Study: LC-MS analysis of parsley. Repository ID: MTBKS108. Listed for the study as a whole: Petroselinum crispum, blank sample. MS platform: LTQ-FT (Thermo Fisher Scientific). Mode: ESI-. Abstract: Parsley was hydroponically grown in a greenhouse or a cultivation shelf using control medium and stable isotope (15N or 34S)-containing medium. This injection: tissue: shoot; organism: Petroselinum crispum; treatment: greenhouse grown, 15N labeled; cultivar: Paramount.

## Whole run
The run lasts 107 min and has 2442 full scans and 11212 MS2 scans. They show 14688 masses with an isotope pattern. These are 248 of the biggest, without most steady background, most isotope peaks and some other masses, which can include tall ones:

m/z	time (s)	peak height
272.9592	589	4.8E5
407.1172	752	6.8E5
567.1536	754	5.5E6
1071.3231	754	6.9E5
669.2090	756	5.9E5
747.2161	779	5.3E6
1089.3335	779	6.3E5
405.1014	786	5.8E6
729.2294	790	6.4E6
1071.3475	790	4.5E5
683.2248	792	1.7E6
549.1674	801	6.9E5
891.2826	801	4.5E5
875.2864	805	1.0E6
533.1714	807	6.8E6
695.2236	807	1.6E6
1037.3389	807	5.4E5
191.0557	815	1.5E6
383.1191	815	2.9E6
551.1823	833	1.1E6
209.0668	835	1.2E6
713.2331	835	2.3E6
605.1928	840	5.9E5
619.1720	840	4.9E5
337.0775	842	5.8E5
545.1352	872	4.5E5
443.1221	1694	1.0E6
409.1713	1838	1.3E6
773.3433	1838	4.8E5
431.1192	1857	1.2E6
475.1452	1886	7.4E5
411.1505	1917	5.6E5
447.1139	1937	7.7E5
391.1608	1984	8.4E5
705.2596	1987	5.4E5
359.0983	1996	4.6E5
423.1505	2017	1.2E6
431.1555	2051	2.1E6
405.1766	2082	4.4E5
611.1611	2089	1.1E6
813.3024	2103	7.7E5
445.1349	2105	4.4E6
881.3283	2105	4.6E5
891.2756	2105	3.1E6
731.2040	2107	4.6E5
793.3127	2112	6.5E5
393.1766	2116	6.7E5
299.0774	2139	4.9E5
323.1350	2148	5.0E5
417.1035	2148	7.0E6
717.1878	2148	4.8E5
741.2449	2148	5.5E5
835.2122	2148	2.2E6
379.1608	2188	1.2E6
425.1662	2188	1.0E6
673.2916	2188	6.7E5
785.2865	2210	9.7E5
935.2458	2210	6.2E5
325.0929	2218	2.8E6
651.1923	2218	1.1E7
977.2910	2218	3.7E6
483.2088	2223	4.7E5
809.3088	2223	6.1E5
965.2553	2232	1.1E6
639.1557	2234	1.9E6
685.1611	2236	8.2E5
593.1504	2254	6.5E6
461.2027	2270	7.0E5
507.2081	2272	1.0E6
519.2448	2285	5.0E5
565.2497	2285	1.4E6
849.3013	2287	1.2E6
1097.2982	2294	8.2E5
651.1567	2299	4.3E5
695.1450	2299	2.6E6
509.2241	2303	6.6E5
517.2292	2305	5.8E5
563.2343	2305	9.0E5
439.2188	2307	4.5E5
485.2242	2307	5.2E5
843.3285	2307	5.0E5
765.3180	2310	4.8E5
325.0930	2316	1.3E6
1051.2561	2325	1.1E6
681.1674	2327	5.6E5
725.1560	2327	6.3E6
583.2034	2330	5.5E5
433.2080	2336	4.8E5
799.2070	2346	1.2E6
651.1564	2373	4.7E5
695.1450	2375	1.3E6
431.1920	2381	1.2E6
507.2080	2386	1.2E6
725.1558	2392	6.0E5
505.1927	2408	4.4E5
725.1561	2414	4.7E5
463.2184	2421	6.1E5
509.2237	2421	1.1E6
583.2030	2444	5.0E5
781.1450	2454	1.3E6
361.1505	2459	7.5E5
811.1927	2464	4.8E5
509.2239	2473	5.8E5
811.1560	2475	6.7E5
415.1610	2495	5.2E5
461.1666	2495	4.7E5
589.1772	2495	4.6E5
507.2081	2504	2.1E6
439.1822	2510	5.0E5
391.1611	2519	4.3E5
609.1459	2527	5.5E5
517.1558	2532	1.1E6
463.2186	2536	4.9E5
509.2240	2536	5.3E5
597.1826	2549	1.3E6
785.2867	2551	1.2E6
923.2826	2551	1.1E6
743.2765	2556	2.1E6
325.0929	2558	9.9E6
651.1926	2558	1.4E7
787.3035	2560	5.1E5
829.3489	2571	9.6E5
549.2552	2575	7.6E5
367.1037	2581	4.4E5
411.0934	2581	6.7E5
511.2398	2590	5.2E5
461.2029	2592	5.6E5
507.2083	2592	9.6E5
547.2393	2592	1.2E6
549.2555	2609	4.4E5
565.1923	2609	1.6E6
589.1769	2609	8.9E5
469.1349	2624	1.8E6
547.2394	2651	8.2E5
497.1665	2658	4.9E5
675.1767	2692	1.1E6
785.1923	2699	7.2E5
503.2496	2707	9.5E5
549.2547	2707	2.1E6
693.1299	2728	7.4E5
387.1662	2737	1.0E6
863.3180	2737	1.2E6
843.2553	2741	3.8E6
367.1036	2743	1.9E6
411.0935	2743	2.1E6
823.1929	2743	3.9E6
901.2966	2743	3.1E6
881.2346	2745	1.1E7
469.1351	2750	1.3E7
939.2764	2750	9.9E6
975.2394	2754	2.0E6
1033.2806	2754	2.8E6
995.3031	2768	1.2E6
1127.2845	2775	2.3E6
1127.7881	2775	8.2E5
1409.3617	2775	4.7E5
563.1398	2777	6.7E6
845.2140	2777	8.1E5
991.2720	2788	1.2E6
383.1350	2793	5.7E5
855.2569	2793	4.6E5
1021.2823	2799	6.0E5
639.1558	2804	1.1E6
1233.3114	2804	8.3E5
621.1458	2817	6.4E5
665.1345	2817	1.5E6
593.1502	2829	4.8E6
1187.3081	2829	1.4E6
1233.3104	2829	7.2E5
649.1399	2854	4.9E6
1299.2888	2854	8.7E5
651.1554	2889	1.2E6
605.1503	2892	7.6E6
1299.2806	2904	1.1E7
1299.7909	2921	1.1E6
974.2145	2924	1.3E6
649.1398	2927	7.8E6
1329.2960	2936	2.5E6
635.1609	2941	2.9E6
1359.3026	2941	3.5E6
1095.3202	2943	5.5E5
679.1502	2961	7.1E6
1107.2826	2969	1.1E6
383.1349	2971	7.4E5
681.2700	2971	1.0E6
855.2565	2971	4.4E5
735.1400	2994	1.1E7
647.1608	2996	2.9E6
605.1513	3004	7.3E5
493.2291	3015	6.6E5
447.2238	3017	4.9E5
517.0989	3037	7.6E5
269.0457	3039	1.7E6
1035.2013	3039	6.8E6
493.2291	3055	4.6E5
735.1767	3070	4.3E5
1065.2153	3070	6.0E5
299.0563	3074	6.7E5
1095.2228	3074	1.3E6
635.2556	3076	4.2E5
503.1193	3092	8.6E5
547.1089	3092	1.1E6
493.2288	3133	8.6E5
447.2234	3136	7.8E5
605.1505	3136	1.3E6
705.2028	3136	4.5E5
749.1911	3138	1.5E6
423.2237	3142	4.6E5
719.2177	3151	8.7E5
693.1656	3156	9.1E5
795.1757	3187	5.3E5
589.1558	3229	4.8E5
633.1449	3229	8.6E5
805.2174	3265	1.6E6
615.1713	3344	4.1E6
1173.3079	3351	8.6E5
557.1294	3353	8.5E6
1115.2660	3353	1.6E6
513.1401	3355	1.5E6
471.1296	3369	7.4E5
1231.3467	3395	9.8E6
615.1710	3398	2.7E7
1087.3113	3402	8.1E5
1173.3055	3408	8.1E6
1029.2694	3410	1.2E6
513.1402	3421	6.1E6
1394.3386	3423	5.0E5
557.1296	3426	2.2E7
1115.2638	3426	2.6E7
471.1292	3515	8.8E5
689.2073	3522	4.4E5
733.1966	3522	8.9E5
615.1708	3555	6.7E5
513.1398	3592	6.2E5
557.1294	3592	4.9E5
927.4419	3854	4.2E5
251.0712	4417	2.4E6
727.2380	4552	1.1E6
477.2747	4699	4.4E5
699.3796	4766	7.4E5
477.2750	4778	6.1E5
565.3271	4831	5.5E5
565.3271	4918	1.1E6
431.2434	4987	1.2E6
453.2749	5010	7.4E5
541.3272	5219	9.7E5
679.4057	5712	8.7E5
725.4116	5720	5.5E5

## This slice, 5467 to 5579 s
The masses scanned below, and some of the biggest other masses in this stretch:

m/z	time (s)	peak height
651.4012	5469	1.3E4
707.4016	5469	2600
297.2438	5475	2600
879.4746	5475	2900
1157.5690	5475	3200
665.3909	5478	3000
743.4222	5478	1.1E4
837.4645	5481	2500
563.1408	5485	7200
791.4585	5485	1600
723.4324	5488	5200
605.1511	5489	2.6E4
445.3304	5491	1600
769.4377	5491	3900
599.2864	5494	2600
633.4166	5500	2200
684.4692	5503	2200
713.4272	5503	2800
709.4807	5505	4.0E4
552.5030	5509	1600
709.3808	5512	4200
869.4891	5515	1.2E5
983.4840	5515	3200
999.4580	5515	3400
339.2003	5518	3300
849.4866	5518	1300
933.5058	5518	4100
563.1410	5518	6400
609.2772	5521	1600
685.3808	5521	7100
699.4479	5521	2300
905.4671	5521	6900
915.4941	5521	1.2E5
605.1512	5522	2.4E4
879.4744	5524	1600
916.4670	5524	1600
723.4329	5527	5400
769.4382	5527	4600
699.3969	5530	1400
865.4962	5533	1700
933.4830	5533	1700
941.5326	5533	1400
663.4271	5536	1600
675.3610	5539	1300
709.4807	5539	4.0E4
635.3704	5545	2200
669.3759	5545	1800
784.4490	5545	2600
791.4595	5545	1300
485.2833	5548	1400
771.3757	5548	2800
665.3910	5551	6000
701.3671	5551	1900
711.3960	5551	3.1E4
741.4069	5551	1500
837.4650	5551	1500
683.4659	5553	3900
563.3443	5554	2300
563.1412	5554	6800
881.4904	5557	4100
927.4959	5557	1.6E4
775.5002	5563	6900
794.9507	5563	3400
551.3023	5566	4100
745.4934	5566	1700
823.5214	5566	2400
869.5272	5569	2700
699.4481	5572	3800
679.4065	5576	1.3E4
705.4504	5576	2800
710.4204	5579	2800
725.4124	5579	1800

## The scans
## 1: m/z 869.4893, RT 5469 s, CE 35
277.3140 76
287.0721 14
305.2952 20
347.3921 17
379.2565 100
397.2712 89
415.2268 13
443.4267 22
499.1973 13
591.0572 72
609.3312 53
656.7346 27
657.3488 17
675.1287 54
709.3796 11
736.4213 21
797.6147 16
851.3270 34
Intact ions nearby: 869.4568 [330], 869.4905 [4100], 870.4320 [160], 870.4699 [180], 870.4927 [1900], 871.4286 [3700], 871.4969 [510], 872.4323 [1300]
Ion formula probably C45H73O16-. This scan alone may not settle the call. Much of the strong signal is not assigned to this ion.

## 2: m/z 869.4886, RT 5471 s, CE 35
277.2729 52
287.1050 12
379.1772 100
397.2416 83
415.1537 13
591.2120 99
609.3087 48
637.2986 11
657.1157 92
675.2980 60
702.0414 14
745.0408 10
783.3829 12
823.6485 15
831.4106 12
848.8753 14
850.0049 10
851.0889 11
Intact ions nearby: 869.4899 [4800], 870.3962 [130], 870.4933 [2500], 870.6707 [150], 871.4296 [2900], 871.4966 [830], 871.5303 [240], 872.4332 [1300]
Ion formula probably C45H73O16-. This scan alone may not settle the call. Much of the strong signal is not assigned to this ion.

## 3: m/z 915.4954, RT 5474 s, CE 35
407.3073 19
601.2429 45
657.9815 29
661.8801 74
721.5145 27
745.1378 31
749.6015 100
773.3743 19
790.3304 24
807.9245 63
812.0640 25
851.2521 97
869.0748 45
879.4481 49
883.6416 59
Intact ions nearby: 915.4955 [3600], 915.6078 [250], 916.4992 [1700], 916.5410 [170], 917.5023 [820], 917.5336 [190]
Elutes with scan 1, and the two masses fit one molecule, C45H74O16, as [M-H]- there and [M+HCOO]- here. So this ion is probably C46H75O18-.

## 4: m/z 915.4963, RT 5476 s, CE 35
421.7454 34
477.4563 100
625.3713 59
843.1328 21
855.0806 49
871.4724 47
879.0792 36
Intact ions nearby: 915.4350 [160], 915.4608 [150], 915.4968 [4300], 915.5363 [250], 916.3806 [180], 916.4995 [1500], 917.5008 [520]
Appears at about the same time as scan 1, and together they fit one molecule, C45H74O16, as [M-H]- there and [M+HCOO]- here. So this ion is probably C46H75O18-.

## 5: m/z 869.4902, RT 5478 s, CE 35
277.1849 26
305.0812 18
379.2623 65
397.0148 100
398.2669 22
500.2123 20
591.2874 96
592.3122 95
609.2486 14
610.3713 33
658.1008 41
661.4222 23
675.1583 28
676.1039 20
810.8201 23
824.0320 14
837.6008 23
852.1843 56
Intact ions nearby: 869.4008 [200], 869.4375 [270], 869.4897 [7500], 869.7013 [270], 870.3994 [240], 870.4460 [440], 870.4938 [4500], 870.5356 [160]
Ion formula probably C45H73O16-. This scan alone may not settle the call.

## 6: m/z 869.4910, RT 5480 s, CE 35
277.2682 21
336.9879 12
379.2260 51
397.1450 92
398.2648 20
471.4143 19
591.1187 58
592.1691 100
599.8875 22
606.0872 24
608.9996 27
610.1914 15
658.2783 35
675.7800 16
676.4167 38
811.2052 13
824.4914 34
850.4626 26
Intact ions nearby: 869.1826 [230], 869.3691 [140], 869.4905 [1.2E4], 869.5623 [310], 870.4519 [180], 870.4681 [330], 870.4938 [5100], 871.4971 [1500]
Ion formula probably C45H73O16-. This scan alone may not settle the call. Much of the strong signal is not assigned to this ion.

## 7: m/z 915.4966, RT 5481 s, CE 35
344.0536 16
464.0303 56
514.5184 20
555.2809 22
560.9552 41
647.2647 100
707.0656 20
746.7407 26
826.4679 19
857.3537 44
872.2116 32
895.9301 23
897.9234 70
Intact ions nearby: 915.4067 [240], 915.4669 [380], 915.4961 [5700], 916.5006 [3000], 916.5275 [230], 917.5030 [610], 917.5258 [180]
This mass peaks at the same time as that of scan 1, and the two masses fit one molecule, C45H74O16, as [M-H]- there and [M+HCOO]- here. That would make the ion C46H75O18-.

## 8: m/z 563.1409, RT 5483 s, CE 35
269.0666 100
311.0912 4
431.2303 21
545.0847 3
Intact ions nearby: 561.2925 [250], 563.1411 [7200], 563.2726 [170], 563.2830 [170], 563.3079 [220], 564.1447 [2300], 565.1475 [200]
Ion formula probably C26H27O14-.
Fragment ions:
- 269.0666 C12H13O7-
- 311.0912 C18H15O5-
Possible structures for C26H28O14 [M-H]- (probability):
- Apiin, O=c1cc(-c2ccc(O)cc2)oc2cc(OC3OC(CO)C(O)C(O)C3OC3OCC(O)(CO)C3O)cc(O)c12: 0.07
- Schaftoside, O=c1cc(-c2ccc(O)cc2)oc2c(C3OCC(O)C(O)C3O)c(O)c(C3OC(CO)C(O)C(O)C3O)c(O)c12: 0.03
- something else: 0.90

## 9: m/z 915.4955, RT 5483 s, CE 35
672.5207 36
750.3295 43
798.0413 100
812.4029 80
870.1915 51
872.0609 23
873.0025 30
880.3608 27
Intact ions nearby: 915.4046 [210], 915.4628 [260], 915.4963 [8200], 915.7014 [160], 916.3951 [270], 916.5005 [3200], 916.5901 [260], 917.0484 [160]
This mass peaks at the same time as that of scan 1, and together they fit one molecule, C45H74O16, as [M-H]- there and [M+HCOO]- here. That would make the ion C46H75O18-.

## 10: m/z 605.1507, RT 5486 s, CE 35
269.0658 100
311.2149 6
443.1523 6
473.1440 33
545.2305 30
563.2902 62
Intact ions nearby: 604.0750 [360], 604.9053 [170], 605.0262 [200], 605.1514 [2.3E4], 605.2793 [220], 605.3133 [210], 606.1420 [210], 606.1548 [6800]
The ion is C28H29O15-.
Fragment ions:
- 269.0658 C12H13O7-
- 473.1440 C24H25O10- (loss of C4H4O5)

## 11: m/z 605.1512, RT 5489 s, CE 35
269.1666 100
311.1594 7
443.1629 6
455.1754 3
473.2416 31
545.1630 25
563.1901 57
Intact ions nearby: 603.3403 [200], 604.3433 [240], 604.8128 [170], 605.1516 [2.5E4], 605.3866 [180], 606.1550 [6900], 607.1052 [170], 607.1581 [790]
Ion formula probably C28H29O15-. This scan alone may not settle the call. Much of the strong signal is not assigned to this ion.

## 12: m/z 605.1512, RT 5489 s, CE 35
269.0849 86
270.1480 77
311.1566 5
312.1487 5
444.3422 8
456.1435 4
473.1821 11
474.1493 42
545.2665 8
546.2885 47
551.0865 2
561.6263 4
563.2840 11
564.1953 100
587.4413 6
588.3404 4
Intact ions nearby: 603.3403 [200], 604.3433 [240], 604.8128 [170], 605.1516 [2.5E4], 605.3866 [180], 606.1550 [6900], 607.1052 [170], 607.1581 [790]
Ion formula probably C28H29O15-. Much of the strong signal is not assigned to this ion.

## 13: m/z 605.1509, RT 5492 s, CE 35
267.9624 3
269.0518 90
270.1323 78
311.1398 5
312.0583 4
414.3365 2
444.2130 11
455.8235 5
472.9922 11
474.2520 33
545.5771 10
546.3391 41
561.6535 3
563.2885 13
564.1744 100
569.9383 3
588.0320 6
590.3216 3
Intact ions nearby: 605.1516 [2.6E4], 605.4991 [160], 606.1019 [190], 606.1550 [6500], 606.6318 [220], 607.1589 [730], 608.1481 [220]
Ion formula probably C28H29O15-. Much of the strong signal is not assigned to this ion.

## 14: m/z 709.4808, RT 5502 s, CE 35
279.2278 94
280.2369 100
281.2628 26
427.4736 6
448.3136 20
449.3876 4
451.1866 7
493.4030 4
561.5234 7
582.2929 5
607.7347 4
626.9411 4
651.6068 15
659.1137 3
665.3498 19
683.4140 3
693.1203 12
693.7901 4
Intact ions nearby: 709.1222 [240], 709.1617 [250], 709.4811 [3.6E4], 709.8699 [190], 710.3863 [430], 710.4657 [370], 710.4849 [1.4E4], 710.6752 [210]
Ion formula probably C40H70O8P-. Much of the strong signal is not assigned to this ion.

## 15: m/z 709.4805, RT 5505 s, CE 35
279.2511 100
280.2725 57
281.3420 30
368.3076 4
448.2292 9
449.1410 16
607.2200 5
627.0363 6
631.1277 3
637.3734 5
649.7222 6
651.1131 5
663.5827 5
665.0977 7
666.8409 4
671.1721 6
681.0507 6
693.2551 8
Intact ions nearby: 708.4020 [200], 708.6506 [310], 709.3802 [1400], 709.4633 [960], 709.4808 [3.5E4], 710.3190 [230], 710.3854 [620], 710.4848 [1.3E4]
Ion formula probably C40H70O8P-. This scan alone may not settle the call. Much of the strong signal is not assigned to this ion.

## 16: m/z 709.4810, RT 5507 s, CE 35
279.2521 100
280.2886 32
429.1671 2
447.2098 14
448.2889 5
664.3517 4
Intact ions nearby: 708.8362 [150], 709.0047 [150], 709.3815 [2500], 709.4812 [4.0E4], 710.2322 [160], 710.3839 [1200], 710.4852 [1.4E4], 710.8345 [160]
Ion formula probably C40H70O8P-. This scan alone may not settle the call. Much of the strong signal is not assigned to this ion.

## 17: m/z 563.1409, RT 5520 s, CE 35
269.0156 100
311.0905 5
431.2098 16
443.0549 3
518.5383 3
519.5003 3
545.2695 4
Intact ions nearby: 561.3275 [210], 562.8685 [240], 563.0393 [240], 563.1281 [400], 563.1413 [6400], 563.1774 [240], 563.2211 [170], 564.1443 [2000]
Likely formula C26H28O14 ([M-H]-, ion C26H27O14-). This scan alone may not settle the call.
Fragment ions:
- 269.0156 C7H9O11-
Possible structures for C26H28O14 [M-H]- (probability):
- Apiin, O=c1cc(-c2ccc(O)cc2)oc2cc(OC3OC(CO)C(O)C(O)C3OC3OCC(O)(CO)C3O)cc(O)c12: 0.29
- 7-O-[beta-arabinopyranosyl-(1->6)-glucosyl]apigenin, O=c1cc(-c2ccc(O)cc2)oc2cc(OC3OC(COC4OCC(O)C(O)C4O)C(O)C(O)C3O)cc(O)c12: 0.04
- Ambocin, O=c1c(-c2ccc(O)cc2)coc2cc(OC3OC(COC4OCC(O)(CO)C4O)C(O)C(O)C3O)cc(O)c12: 0.03
- O=c1cc(-c2ccc(O)cc2)oc2cc(OC3OC(CO)C(OC4OCC(O)(CO)C4O)C(O)C3O)cc(O)c12: 0.03
- O=c1cc(-c2ccc(O)cc2)oc2cc(OC3OC(CO)C(O)C(O)C3OC3OCC(O)C(O)C3O)cc(O)c12: 0.03
- something else: 0.58

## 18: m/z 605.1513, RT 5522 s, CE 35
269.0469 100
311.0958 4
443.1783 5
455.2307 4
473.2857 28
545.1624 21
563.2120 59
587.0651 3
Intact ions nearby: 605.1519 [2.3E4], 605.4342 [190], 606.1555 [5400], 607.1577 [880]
Ion formula probably C28H29O15-. This scan alone may not settle the call.

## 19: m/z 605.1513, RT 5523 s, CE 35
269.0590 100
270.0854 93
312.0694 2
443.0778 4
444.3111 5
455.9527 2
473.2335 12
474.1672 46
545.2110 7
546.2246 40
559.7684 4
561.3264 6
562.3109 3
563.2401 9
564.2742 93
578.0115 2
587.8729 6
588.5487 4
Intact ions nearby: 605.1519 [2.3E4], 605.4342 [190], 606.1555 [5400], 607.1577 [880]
Ion formula probably C28H29O15-. This scan alone may not settle the call. Much of the strong signal is not assigned to this ion.

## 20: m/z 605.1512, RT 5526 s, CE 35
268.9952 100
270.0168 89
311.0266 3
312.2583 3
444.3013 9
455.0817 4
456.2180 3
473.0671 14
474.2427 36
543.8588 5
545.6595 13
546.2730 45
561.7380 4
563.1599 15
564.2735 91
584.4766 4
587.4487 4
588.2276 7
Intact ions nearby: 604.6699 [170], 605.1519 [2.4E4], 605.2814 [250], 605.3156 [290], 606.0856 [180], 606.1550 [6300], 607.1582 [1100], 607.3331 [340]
Ion formula probably C28H29O15-. Much of the strong signal is not assigned to this ion.

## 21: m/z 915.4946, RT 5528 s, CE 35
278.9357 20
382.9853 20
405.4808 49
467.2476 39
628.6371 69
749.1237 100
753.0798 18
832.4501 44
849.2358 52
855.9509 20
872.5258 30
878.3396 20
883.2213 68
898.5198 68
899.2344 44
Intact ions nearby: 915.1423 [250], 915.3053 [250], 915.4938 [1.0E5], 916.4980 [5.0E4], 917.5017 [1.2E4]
This mass peaks at the same time as that of scan 1, and the two masses fit one molecule, C45H74O16, as [M-H]- there and [M+HCOO]- here. The ion is then C46H75O18-.

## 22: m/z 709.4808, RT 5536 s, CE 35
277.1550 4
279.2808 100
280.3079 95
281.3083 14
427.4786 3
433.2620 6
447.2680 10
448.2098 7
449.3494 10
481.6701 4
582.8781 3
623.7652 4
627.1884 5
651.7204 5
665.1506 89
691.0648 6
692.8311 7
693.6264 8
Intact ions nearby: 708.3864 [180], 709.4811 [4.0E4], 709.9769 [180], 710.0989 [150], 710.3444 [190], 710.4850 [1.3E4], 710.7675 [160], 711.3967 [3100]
Ion formula probably C40H70O8P-. This scan alone may not settle the call. Much of the strong signal is not assigned to this ion.

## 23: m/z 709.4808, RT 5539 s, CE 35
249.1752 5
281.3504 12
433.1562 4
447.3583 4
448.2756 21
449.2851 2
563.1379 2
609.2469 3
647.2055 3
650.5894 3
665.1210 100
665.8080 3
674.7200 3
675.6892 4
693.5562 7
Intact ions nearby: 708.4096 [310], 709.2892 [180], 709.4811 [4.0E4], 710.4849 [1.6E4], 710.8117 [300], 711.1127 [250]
Ion formula probably C40H70O8P-. This scan alone may not settle the call. Much of the strong signal is not assigned to this ion.

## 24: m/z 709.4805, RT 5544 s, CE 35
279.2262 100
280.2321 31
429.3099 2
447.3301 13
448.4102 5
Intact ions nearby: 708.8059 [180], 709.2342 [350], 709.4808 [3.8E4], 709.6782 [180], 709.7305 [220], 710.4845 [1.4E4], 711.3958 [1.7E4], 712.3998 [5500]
Ion formula probably C40H70O8P-. This scan alone may not settle the call.

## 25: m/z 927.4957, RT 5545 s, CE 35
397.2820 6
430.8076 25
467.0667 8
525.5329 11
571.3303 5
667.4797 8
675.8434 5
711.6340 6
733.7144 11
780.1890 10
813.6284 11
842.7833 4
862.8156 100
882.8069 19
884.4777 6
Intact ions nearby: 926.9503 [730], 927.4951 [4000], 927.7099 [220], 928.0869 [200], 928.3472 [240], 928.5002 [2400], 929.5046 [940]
Ion formula probably C47H75O18-. This scan alone may not settle the call. Much of the strong signal is not assigned to this ion.

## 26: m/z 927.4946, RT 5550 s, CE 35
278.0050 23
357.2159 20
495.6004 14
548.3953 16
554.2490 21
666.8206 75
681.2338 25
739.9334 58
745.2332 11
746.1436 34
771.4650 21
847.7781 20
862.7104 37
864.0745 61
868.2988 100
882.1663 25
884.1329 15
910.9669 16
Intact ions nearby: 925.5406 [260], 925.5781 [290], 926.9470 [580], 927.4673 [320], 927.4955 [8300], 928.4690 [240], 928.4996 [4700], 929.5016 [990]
Ion formula probably C47H75O18-. This scan alone may not settle the call. Much of the strong signal is not assigned to this ion.

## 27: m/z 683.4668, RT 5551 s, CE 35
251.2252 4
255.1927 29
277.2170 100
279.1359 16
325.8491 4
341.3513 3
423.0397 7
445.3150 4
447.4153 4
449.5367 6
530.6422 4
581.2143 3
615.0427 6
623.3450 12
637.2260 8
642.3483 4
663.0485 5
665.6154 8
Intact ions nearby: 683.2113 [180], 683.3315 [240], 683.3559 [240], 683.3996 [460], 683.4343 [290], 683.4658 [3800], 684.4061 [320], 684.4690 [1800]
Tentatively the lipid PA 35:3 (C38H69O8P, [M-H]-).
Fragment ions:
- 277.2170 C18H29O2-
- 279.1359 C12H24O5P-

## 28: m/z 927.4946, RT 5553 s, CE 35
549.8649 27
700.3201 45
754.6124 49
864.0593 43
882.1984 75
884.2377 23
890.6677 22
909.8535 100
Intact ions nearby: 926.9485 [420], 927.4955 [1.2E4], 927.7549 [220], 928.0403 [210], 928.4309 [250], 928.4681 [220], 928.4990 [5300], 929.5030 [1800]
Ion formula probably C47H75O18-. This scan alone may not settle the call. Much of the strong signal is not assigned to this ion.

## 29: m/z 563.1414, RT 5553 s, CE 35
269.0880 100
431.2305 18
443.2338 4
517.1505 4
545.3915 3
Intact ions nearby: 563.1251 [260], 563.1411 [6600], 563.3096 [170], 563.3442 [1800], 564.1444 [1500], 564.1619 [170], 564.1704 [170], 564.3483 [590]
Ion formula probably C26H27O14-. This scan alone may not settle the call.
Fragment ions:
- 269.0880 C9H17O9-

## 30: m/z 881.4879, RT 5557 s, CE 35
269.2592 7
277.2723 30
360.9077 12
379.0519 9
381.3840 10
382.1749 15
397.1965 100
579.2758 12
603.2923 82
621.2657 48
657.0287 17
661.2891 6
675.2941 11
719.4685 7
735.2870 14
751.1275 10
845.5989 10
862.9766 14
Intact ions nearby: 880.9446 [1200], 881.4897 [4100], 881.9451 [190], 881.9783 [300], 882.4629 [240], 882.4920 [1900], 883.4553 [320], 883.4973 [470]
Ion formula probably C46H73O16-. Another ion of the same compound would help confirm this.

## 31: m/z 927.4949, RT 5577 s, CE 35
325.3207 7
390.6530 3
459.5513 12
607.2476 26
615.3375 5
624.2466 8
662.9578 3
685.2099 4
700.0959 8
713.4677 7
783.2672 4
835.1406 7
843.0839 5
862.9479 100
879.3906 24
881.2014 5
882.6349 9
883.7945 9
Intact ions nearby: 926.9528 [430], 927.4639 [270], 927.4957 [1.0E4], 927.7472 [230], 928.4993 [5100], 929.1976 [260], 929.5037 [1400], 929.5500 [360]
Ion formula probably C47H75O18-. Much of the strong signal is not assigned to this ion.

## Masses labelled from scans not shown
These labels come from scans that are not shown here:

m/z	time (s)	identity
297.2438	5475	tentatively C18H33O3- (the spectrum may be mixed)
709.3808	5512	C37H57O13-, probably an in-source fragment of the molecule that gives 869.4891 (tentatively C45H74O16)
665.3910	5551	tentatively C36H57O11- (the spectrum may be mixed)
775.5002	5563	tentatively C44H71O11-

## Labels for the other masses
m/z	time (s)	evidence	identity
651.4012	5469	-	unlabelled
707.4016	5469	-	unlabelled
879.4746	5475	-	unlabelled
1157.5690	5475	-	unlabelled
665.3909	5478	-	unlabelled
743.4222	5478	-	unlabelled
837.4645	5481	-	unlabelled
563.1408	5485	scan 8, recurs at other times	tentatively C26H27O14- (perhaps background, or a peak's tail)
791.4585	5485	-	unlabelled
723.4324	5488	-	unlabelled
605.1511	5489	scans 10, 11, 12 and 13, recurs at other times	C28H29O15- (perhaps background, or a peak's tail)
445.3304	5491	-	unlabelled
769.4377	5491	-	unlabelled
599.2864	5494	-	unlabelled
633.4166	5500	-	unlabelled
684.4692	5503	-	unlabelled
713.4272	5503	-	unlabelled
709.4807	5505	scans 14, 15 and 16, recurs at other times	tentatively C40H70O8P- (the spectrum may be mixed) (perhaps background, or a peak's tail)
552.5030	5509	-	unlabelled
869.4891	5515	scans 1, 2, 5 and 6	tentatively C45H73O16- (the spectrum may be mixed), which with 915.4941, 905.4671, 983.4840 and 709.3808 fits [M-H]- of C45H74O16
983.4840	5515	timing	probably [M+CF3COO]- of the molecule that gives 869.4891 (tentatively C45H74O16)
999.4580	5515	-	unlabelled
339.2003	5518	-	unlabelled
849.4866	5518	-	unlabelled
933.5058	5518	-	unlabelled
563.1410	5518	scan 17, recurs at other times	probably C26H28O14 [M-H]- (perhaps background, or a peak's tail)
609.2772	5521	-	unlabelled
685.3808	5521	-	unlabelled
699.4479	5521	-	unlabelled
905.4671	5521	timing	probably [M+Cl]- of the molecule that gives 869.4891 (tentatively C45H74O16)
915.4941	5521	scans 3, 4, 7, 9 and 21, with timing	probably [M+HCOO]- of the molecule that gives 869.4891 (tentatively C45H74O16)
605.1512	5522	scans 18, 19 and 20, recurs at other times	tentatively C28H29O15- (perhaps background, or a peak's tail)
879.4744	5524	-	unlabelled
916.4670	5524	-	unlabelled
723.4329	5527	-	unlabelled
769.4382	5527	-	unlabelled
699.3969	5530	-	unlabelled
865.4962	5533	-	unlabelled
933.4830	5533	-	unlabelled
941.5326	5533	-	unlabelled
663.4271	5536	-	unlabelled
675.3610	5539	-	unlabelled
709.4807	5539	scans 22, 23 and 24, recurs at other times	tentatively C40H70O8P- (the spectrum may be mixed) (perhaps background, or a peak's tail)
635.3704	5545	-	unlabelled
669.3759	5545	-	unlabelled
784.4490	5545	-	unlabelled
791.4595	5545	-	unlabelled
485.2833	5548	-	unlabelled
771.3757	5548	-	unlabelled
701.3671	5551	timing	probably [M+Cl]- of the molecule that gives 665.3910 (tentatively C36H58O11)
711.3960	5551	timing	probably [M+HCOO]- of the molecule that gives 665.3910 (tentatively C36H58O11)
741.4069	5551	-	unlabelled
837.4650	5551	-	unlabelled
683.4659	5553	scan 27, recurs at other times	tentatively PA 35:3, C38H69O8P [M-H]- (perhaps background, or a peak's tail)
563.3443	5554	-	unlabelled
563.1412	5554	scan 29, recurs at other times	tentatively C26H27O14- (perhaps background, or a peak's tail)
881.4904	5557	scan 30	tentatively C46H73O16-
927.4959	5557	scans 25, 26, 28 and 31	tentatively C47H75O18- (the spectrum may be mixed)
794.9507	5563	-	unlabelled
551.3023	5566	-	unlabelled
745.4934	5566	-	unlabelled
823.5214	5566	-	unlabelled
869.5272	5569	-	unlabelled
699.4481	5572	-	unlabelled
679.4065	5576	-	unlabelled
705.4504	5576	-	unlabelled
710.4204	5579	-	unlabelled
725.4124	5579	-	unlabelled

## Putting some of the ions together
- At 5515 s, 5 masses probably come from one molecule, C45H74O16: 869.4891 [M-H]-, 915.4941 [M+HCOO]-, 905.4671 [M+Cl]-, 983.4840 [M+CF3COO]- and 709.3808 fragment.
- At 5551 s, 3 masses probably come from one molecule, C36H58O11: 665.3910 [M-H]-, 711.3960 [M+HCOO]- and 701.3671 [M+Cl]-.